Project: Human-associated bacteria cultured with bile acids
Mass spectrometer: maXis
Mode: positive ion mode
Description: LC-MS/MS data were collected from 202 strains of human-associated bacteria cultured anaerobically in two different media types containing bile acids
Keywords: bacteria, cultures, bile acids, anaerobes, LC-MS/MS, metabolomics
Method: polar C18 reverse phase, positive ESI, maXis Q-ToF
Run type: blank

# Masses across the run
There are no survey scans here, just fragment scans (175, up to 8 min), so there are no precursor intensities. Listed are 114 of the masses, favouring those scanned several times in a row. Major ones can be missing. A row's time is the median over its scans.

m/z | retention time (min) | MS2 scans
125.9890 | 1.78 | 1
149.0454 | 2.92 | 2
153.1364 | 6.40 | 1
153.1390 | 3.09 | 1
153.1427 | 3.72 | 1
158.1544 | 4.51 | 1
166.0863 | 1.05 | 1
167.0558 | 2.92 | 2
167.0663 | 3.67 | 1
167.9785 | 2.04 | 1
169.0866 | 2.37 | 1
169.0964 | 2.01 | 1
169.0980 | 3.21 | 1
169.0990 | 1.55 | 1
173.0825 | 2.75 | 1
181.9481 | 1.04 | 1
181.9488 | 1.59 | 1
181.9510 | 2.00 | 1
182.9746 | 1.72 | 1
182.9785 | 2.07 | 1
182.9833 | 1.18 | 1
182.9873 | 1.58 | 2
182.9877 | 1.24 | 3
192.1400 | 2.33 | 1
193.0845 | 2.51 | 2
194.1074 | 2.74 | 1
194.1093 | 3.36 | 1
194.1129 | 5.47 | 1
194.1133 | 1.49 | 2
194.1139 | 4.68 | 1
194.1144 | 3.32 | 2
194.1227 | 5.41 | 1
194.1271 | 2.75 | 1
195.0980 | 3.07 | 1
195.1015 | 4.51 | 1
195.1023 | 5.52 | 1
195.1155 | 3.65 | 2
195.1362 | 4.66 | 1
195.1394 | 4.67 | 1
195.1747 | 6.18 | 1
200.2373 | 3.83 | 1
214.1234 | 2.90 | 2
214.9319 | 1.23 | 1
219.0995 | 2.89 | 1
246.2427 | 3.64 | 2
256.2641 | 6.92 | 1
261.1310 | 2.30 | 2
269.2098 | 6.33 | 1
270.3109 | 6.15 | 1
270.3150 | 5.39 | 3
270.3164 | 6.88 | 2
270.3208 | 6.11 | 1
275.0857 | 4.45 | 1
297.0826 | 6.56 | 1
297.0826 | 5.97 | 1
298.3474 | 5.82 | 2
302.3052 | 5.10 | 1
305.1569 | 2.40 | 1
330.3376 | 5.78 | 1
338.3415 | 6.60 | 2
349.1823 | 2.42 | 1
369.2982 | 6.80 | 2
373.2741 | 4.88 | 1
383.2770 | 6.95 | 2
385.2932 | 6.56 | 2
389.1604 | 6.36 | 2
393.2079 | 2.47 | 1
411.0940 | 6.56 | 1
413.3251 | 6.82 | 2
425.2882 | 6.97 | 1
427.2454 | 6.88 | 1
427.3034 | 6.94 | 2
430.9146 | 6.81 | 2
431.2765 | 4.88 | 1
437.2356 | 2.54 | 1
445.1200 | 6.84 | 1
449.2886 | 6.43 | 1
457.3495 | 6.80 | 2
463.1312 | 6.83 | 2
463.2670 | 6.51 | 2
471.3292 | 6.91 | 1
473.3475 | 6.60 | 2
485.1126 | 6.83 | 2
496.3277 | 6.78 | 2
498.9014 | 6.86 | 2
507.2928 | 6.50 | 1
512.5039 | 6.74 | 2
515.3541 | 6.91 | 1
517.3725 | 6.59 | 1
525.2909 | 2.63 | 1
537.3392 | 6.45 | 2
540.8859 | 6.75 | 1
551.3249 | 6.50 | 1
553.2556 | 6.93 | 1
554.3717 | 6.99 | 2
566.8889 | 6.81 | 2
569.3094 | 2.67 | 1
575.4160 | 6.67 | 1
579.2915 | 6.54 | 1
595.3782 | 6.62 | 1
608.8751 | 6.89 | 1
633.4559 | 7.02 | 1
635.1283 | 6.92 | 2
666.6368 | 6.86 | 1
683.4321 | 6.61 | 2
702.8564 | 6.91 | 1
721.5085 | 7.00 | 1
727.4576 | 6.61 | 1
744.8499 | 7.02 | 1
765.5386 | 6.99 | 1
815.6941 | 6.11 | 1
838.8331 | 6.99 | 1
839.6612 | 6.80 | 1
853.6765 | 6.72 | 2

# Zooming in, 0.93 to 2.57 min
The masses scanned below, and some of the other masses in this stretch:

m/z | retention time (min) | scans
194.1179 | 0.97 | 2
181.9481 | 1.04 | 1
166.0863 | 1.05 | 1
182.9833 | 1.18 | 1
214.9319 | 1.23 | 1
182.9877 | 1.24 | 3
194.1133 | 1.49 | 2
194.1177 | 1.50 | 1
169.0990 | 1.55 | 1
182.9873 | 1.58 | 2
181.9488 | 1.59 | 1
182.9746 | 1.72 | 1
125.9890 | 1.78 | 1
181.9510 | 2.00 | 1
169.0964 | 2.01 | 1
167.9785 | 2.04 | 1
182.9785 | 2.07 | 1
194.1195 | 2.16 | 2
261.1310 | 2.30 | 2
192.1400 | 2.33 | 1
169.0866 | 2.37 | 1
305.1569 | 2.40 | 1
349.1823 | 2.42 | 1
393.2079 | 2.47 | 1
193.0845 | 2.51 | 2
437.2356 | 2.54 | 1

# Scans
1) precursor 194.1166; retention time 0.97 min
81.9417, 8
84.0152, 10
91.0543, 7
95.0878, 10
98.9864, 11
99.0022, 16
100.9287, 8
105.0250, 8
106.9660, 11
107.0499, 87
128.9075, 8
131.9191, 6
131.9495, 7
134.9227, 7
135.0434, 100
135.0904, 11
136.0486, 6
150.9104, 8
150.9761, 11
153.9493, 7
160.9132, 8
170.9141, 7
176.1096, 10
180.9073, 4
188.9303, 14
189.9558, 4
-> Tentative composition C11H16NO2+.
Assigned peaks: 135.0434 = C8H7O2+ (loss of C3H9N); 107.0499 = C7H7O+ (loss of C4H9NO); 91.0543 = C7H7+ (loss of C4H9NO2)

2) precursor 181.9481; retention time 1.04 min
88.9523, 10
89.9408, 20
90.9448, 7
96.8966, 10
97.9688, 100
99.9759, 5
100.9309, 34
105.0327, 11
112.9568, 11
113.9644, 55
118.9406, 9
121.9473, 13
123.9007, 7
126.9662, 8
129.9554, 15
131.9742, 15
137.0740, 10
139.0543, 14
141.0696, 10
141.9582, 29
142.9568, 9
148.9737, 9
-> Reads as inorganic or metal-containing ion.

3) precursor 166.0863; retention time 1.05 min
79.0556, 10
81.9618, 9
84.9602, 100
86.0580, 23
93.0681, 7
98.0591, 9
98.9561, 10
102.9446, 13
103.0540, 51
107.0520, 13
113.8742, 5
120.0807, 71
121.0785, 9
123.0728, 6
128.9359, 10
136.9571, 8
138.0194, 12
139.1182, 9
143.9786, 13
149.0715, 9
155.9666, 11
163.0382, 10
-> C9H12NO2+; most likely C9H11NO2 as [M+H]+. No structure assigned. Much of the strong signal is not assigned to this ion.

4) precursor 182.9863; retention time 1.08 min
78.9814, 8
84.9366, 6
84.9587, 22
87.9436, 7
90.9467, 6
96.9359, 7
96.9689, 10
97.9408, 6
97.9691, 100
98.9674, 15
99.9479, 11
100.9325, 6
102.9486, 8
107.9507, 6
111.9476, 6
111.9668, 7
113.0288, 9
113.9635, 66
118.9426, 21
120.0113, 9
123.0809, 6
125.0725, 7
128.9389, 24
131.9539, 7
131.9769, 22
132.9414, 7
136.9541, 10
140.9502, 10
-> Reads as inorganic or metal-containing ion.

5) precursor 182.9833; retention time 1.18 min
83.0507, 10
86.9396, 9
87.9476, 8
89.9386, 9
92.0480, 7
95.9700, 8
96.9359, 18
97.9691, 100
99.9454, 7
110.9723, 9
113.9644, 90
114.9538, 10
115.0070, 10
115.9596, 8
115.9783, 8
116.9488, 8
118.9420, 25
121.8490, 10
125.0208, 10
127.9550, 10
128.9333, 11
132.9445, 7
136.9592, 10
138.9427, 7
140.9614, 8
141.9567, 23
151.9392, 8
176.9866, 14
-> Reads as inorganic or metal-containing ion.

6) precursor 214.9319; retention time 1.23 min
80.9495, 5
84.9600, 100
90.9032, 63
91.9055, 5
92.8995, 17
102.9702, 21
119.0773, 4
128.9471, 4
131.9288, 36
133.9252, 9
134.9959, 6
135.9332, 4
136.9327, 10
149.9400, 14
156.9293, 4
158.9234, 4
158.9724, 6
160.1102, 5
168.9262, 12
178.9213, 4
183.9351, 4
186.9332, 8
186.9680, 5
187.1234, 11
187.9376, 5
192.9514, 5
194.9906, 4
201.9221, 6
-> Reads as inorganic or metal-containing ion.

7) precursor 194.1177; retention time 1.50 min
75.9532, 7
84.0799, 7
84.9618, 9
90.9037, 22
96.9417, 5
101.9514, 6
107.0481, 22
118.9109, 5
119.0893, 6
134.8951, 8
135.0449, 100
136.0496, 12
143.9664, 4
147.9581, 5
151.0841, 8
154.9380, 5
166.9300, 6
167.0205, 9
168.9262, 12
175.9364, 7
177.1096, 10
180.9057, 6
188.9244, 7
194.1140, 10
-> Tentative composition C11H16NO2+.
Assigned peaks: 135.0449 = C8H7O2+ (loss of C3H9N); 84.0799 = C5H10N+ (loss of C6H6O2)

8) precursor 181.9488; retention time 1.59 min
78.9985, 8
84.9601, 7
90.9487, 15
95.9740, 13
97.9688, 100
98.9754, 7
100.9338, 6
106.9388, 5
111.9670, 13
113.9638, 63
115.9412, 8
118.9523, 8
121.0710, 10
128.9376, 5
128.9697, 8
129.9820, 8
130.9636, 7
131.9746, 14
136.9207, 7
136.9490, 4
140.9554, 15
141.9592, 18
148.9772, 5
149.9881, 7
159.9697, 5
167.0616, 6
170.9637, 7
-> Reads as inorganic or metal-containing ion.

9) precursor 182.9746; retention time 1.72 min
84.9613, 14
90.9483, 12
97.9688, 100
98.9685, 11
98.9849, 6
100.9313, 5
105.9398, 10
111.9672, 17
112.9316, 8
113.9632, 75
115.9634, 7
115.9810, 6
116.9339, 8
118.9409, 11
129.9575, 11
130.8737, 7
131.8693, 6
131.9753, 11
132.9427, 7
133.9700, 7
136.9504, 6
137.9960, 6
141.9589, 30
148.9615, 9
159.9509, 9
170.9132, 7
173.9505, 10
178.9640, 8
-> Reads as inorganic or metal-containing ion.

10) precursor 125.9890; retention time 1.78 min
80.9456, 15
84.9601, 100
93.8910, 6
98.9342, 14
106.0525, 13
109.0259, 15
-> Reads as inorganic or metal-containing ion.

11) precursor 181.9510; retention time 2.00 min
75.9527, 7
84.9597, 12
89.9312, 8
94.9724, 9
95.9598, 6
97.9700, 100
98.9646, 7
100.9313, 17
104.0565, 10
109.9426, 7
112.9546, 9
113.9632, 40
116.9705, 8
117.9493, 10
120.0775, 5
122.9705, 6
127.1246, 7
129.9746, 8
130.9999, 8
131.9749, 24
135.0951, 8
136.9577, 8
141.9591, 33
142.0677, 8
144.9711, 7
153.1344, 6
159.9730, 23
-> Reads as inorganic or metal-containing ion.

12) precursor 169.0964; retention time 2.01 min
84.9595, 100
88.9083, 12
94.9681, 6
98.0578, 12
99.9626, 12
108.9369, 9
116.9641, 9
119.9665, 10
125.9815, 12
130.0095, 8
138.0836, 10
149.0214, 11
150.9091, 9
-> Tentative composition C8H13N2O2+. A better scan would help confirm this. Much of the strong signal is not assigned to this ion.

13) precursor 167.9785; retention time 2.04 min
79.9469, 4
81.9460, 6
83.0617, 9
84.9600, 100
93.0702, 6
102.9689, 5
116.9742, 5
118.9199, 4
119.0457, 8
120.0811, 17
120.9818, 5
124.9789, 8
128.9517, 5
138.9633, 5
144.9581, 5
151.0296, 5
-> Reads as inorganic or metal-containing ion.

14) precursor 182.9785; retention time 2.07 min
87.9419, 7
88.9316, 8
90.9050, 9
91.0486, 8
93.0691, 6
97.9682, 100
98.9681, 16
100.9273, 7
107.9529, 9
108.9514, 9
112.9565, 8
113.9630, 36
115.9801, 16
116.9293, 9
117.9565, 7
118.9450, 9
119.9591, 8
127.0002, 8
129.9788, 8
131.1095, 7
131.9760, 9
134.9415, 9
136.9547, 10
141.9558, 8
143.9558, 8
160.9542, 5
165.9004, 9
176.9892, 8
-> Reads as inorganic or metal-containing ion.

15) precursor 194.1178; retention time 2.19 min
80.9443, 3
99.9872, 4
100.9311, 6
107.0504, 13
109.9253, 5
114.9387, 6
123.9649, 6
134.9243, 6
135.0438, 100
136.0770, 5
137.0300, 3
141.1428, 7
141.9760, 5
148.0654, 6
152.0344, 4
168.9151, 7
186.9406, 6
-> Tentative composition C11H16NO2+.
Assigned peaks: 135.0438 = C8H7O2+ (loss of C3H9N)

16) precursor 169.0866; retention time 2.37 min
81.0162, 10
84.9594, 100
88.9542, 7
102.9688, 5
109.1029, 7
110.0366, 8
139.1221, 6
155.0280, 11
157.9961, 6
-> Tentative composition C9H13O3+. May be an in-source fragment. Much of the strong signal is not assigned to this ion.

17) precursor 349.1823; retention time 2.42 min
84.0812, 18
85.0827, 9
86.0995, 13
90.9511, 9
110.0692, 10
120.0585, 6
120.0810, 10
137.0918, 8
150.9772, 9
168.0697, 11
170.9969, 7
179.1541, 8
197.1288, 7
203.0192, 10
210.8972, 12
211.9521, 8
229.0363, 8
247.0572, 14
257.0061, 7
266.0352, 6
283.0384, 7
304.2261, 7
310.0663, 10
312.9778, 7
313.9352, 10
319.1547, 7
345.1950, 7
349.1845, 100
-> Tentative composition C18H23F2N4O+. A better scan would help confirm this.

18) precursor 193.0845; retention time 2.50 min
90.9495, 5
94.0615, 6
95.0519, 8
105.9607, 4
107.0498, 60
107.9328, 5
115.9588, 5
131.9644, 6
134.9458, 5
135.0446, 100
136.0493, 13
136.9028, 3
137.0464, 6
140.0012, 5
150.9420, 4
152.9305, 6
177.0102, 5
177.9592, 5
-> Tentative composition C9H14NaO3+. A better scan would help confirm this.

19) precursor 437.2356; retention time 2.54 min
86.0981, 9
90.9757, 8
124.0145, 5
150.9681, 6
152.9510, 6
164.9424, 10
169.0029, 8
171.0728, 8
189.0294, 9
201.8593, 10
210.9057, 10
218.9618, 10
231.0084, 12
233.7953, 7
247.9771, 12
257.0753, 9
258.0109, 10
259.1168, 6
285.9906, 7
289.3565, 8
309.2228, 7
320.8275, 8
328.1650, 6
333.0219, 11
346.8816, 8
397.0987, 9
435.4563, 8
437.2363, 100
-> Tentative composition C19H34N4NaO6+. Another ion of the same compound would help confirm this.

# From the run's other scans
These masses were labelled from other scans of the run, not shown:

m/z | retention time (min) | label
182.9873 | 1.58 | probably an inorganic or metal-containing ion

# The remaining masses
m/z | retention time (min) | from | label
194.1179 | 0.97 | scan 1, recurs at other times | tentatively C11H16NO2+ (perhaps background, or a peak's tail)
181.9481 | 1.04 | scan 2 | probably an inorganic or metal-containing ion
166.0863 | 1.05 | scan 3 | probably C9H11NO2 [M+H]+ (the spectrum may be mixed)
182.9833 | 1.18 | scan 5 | probably an inorganic or metal-containing ion
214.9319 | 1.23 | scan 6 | probably an inorganic or metal-containing ion
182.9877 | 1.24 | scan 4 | probably an inorganic or metal-containing ion
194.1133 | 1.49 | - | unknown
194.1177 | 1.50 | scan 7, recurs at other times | tentatively C11H16NO2+ (perhaps background, or a peak's tail)
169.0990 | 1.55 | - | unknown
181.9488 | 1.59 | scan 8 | probably an inorganic or metal-containing ion
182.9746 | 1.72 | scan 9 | probably an inorganic or metal-containing ion
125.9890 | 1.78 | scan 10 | probably an inorganic or metal-containing ion
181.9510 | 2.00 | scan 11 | probably an inorganic or metal-containing ion
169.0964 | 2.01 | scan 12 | tentatively C8H13N2O2+ (the spectrum may be mixed)
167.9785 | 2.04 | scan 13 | probably an inorganic or metal-containing ion
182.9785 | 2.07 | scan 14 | probably an inorganic or metal-containing ion
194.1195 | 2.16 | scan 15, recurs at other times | tentatively C11H16NO2+ (perhaps background, or a peak's tail)
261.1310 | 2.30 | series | likely a PEG-type polymer or detergent, in a series 44.026 Da apart in neutral mass
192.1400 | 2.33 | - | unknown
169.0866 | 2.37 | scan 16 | tentatively C9H13O3+ (the spectrum may be mixed)
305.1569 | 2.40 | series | likely a PEG-type polymer or detergent, in a series 44.026 Da apart in neutral mass
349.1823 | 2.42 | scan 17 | tentatively C18H23F2N4O+
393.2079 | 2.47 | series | likely a PEG-type polymer or detergent, in a series 44.026 Da apart in neutral mass
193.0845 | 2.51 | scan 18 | tentatively C9H14NaO3+
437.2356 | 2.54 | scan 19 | tentatively C19H34N4NaO6+